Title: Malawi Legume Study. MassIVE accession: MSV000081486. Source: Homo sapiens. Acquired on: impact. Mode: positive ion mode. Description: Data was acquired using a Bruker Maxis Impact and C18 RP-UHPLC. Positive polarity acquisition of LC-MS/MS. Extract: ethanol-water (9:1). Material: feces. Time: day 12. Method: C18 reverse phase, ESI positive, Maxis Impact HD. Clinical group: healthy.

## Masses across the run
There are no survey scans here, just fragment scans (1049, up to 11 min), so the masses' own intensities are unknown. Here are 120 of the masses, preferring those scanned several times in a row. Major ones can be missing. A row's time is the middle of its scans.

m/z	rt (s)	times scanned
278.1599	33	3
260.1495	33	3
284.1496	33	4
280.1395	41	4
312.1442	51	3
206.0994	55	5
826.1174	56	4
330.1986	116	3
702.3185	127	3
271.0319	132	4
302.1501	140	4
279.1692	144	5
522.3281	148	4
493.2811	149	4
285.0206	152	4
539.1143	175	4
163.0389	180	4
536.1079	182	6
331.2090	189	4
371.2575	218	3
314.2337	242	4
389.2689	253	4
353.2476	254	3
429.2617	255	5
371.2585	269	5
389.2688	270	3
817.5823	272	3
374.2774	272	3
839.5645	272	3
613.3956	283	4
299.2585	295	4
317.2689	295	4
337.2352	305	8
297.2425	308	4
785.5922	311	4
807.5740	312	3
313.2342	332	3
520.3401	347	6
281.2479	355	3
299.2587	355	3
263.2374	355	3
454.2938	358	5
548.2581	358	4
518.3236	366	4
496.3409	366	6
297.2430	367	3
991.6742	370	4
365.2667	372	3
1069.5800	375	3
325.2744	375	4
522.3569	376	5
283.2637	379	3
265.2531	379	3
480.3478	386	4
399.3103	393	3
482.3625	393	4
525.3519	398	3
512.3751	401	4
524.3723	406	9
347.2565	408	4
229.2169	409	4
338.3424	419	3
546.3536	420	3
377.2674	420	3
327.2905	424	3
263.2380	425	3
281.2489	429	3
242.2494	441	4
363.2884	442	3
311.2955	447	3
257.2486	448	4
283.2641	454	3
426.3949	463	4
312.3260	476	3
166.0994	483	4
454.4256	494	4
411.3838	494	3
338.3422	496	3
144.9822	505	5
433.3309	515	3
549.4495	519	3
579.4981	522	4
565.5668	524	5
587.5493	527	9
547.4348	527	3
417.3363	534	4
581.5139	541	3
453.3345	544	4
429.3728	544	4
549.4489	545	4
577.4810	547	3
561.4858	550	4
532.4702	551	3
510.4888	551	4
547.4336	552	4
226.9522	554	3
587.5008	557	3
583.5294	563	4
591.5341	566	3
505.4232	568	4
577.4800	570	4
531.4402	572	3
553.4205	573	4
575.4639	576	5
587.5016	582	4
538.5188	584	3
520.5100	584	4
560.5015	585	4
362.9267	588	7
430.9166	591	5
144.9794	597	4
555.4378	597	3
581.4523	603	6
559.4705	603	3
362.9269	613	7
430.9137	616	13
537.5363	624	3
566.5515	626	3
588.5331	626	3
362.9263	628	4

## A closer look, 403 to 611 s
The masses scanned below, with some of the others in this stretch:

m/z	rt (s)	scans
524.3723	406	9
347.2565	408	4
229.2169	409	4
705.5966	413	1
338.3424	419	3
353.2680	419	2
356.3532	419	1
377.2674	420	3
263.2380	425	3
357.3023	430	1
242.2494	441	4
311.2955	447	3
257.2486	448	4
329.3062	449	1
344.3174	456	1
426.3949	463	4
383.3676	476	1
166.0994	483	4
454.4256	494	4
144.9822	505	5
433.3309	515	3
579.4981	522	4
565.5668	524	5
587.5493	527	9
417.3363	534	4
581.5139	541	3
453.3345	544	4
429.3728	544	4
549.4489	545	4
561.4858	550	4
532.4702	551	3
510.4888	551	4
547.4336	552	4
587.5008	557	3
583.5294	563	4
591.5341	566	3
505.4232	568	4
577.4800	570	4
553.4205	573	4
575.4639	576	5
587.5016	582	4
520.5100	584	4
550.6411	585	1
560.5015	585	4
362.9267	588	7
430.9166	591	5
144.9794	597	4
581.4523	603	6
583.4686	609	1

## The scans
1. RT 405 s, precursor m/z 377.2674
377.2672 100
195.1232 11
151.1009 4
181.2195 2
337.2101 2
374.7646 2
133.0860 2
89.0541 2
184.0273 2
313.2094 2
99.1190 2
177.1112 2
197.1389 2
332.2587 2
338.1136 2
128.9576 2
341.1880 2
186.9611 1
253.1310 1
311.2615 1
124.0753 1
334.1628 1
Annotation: Ion formula probably C23H37O4+. A better scan would help confirm this.

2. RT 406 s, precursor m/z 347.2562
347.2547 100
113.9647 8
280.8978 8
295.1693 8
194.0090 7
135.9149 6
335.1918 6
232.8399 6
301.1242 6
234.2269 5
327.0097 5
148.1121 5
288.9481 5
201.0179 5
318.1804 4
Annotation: Ion formula probably C20H36NaO3+. Another ion of the same compound would help confirm this.

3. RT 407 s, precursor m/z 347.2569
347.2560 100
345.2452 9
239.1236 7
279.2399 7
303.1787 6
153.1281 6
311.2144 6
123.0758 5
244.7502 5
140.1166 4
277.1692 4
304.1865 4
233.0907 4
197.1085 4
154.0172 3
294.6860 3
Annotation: Ion formula probably C20H36NaO3+. Another ion of the same compound would help confirm this.

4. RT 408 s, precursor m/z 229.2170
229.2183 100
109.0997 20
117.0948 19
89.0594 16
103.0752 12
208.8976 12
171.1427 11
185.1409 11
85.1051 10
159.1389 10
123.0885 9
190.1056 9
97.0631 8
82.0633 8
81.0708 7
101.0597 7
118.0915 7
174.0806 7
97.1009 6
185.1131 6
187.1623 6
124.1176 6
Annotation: Composition C14H29O2+; not identified further.

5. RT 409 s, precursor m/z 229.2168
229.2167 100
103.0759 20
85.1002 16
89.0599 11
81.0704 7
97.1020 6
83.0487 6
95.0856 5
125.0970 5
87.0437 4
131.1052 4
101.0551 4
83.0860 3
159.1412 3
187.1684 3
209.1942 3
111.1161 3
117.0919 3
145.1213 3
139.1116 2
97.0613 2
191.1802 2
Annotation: Composition C14H29O2+; not identified further.
Peaks: m/z 81.0704 C6H9+; m/z 83.0487 C5H7O+; m/z 83.0860 C6H11+; m/z 85.1002 C6H13+; m/z 87.0437 C4H7O2+; m/z 95.0856 C7H11+; m/z 97.1020 C7H13+; m/z 103.0759 C5H11O2+; m/z 111.1161 C8H15+; m/z 117.0919 C6H13O2+; m/z 125.0970 C8H13O+; m/z 145.1213 C8H17O2+ (C6H12 lost); m/z 187.1684 C11H23O2+ (C3H6 lost); m/z 229.2167 C14H29O2+ (precursor)

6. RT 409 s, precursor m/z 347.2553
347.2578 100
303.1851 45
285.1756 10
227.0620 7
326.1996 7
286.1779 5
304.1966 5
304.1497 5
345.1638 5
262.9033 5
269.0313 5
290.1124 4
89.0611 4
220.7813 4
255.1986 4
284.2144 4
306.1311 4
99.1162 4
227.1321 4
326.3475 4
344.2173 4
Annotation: Ion formula probably C20H36NaO3+. Another ion of the same compound would help confirm this.

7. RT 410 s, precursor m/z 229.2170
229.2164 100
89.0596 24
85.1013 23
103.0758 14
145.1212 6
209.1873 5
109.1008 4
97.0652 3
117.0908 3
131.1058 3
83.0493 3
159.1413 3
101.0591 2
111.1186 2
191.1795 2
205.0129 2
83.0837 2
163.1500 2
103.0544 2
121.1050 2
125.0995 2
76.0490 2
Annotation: Likely formula C14H28O2 ([M+H]+, ion C14H29O2+). Likely class: Fatty Acyls.
Peaks: m/z 83.0493 C5H7O+; m/z 85.1013 C6H13+; m/z 97.0652 C6H9O+; m/z 101.0591 C5H9O2+; m/z 103.0758 C5H11O2+; m/z 109.1008 C8H13+; m/z 117.0908 C6H13O2+; m/z 131.1058 C7H15O2+ (C7H14 lost); m/z 145.1212 C8H17O2+ (C6H12 lost); m/z 229.2164 C14H29O2+ (precursor)

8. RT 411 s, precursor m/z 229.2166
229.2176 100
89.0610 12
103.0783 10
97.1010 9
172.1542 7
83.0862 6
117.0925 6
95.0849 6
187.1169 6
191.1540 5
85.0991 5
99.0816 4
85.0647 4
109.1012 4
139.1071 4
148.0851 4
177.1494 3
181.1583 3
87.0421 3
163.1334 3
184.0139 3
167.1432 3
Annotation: Composition C14H29O2+; not identified further.

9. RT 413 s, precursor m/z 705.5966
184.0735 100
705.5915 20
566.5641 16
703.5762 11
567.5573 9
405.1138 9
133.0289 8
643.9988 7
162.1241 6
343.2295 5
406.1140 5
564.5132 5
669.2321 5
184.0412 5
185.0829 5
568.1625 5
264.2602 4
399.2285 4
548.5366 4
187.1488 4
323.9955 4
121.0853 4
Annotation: A weak lead: SM 34:0;O2, C39H81N2O6P, [M+H]+. A better scan would help confirm this.
Peaks: m/z 121.0853 C5H13O3+; m/z 133.0289 C8H5O2+; m/z 184.0735 C5H15NO4P+; m/z 187.1488 C14H19+; m/z 548.5366 C36H70NO2+; m/z 564.5132 C32H71NO4P+; m/z 705.5915 C39H82N2O6P+ (precursor)

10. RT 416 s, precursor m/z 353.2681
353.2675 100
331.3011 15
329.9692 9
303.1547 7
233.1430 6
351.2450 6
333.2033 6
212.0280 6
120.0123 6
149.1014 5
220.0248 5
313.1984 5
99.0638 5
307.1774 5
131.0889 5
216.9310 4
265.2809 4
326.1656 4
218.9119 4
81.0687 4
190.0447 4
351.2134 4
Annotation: Ion formula probably C21H37O4+. A better scan would help confirm this.

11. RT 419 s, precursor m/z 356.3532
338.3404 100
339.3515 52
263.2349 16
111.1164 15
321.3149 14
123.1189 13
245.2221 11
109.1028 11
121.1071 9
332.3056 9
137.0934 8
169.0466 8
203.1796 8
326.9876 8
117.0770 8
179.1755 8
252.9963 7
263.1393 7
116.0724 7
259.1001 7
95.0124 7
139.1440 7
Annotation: Composition C22H46NO2+; not identified further.
Peaks: m/z 111.1164 C8H15+; m/z 321.3149 C22H41O+ (H2O + NH3 lost); m/z 338.3404 C22H44NO+ (H2O lost)

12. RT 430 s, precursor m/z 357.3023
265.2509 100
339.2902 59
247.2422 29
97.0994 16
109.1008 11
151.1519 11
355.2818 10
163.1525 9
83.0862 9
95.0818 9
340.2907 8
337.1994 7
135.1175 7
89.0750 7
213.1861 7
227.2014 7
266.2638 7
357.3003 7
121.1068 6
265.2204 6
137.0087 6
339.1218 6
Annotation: Likely formula C21H40O4 ([M+H]+, ion C21H41O4+).
Peaks: m/z 83.0862 C6H11+; m/z 109.1008 C8H13+; m/z 135.1175 C10H15+; m/z 213.1861 C13H25O2+; m/z 227.2014 C14H27O2+; m/z 247.2422 C18H31+; m/z 265.2509 C18H33O+ (C3H8O3 lost); m/z 339.2902 C21H39O3+ (H2O lost); m/z 357.3003 C21H41O4+ (precursor)

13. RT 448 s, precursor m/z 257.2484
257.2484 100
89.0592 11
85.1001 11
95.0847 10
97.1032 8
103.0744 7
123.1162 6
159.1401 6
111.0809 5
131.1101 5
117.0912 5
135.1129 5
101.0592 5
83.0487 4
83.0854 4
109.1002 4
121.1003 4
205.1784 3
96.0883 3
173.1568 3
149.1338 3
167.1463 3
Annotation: Composition C16H33O2+; not identified further. Likely class: Fatty Acyls.
Chance of each structure for C16H32O2 [M+H]+: Methyl pentadecanoate, CCCCCCCCCCCCCCC(=O)OC: 25%; not listed: 75%
Peaks: m/z 83.0487 C5H7O+; m/z 83.0854 C6H11+; m/z 85.1001 C6H13+; m/z 95.0847 C7H11+; m/z 101.0592 C5H9O2+; m/z 103.0744 C5H11O2+; m/z 109.1002 C8H13+; m/z 111.0809 C7H11O+; m/z 117.0912 C6H13O2+; m/z 121.1003 C9H13+; m/z 123.1162 C9H15+

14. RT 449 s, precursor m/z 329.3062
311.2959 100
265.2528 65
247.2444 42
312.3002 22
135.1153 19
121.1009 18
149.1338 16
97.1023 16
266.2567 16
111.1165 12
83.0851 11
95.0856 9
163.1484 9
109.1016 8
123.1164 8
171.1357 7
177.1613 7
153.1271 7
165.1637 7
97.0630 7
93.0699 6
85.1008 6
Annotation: Likely formula C20H40O3 ([M+H]+, ion C20H41O3+). Likely class: Fatty Acyls.
Chance of each structure for C20H40O3 [M+H]+: ethyl 12-hydroxyoctadecanoate, CCCCCCC(O)CCCCCCCCCCC(=O)OCC: 9%; ethyl 10-hydroxyoctadecanoate, CCCCCCCCC(O)CCCCCCCCC(=O)OCC: 7%; ethyl 9-hydroxyoctadecanoate, CCCCCCCCCC(O)CCCCCCCC(=O)OCC: 6%; not listed: 78%
Peaks: m/z 83.0851 C6H11+; m/z 85.1008 C6H13+; m/z 93.0699 C7H9+; m/z 95.0856 C7H11+; m/z 97.1023 C7H13+; m/z 109.1016 C8H13+; m/z 111.1165 C8H15+; m/z 121.1009 C9H13+; m/z 123.1164 C9H15+; m/z 153.1271 C10H17O+; m/z 163.1484 C12H19+; m/z 165.1637 C12H21+; m/z 265.2528 C18H33O+; m/z 311.2959 C20H39O2+ (H2O lost)

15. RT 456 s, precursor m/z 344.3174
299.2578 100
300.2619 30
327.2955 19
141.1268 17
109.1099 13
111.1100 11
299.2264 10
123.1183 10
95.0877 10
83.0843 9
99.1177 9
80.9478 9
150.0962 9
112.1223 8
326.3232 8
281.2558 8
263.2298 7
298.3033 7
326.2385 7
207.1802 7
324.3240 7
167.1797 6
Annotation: Ion formula probably C20H42NO3+.
Peaks: m/z 83.0843 C6H11+; m/z 99.1177 C7H15+; m/z 141.1268 C9H17O+; m/z 167.1797 C12H23+; m/z 299.2578 C18H35O3+ (C2H7N lost)

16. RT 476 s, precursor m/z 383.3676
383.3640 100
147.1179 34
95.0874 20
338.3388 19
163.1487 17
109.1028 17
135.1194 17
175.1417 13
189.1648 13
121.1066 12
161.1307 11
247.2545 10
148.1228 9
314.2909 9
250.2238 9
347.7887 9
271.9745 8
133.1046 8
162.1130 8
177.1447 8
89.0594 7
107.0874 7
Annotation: Ion formula probably C28H47+.

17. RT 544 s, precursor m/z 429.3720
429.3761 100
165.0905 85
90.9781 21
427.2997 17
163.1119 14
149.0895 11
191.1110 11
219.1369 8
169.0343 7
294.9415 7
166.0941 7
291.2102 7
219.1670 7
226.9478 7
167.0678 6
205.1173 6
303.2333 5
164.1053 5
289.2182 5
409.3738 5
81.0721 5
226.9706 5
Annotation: Composition C29H49O2+; not identified further.
Peaks: m/z 163.1119 C11H15O+; m/z 165.0905 C10H13O2+; m/z 219.1369 C14H19O2+; m/z 289.2182 C19H29O2+; m/z 303.2333 C20H31O2+; m/z 429.3761 C29H49O2+ (precursor)

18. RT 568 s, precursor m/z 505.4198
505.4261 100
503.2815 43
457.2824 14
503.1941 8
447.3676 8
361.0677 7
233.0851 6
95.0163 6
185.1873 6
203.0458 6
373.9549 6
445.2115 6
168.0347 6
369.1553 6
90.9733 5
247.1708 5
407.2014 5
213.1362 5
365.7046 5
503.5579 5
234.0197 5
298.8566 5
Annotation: Ion formula probably C30H58NaO4+. Another ion of the same compound would help confirm this.

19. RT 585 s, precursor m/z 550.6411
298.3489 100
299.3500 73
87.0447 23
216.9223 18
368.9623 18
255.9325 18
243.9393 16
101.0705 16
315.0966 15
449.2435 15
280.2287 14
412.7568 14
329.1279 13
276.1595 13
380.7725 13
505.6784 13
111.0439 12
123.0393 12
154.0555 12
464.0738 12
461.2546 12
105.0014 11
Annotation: Low-mass fragments fit 101.0705 C4H9N2O+, 87.0447 C4H7O2+.

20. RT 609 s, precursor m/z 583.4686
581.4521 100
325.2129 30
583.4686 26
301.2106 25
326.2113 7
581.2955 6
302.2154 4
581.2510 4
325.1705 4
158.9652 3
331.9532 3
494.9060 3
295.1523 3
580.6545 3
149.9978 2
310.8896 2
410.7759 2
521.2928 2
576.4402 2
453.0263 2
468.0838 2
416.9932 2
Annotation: Tentative formulas, best first: C33H63N2O6+ 0.09.

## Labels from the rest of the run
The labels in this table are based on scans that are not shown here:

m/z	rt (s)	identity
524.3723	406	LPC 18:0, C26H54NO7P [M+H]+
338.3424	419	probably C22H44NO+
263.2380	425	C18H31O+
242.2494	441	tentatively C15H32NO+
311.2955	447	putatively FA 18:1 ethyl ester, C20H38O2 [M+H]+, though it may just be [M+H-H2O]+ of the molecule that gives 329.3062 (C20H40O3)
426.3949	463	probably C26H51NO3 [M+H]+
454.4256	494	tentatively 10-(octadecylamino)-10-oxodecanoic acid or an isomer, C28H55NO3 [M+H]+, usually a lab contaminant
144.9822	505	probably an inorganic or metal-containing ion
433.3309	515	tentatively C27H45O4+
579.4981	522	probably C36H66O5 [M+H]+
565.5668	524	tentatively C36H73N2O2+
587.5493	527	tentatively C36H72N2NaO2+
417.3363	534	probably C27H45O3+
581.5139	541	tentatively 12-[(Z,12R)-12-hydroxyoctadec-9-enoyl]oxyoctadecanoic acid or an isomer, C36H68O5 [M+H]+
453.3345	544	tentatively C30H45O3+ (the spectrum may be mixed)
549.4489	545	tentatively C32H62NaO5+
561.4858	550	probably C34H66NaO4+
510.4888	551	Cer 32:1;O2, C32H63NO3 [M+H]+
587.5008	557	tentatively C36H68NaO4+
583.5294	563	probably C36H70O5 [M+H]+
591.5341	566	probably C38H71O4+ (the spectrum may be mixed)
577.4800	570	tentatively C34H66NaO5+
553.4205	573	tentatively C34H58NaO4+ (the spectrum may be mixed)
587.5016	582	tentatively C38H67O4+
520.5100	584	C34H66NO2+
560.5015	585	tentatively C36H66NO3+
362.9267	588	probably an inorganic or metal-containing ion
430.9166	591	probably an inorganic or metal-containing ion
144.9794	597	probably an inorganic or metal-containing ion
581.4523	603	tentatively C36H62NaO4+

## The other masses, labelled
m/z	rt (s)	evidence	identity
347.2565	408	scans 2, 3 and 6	tentatively C20H36NaO3+
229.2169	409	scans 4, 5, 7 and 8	probably C14H28O2 [M+H]+
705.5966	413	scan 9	tentatively SM 34:0;O2, C39H81N2O6P [M+H]+
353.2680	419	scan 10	tentatively C21H37O4+
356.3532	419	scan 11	C22H46NO2+
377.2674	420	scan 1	tentatively C23H37O4+
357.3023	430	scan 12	probably C21H40O4 [M+H]+
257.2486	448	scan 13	C16H33O2+
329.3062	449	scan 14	probably C20H40O3 [M+H]+
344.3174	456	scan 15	tentatively C20H42NO3+
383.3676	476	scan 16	tentatively C28H47+
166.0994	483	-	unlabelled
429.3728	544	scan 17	C29H49O2+
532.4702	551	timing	probably [M+Na]+ of the molecule that gives 510.4888 (Cer 32:1;O2)
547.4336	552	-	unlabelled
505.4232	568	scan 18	tentatively C30H58NaO4+
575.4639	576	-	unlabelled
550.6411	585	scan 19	unlabelled
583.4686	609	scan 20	unlabelled

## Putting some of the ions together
- At 551 s, 2 masses probably come from one molecule, Cer 32:1;O2 (C32H63NO3): 510.4888 [M+H]+ and 532.4702 [M+Na]+.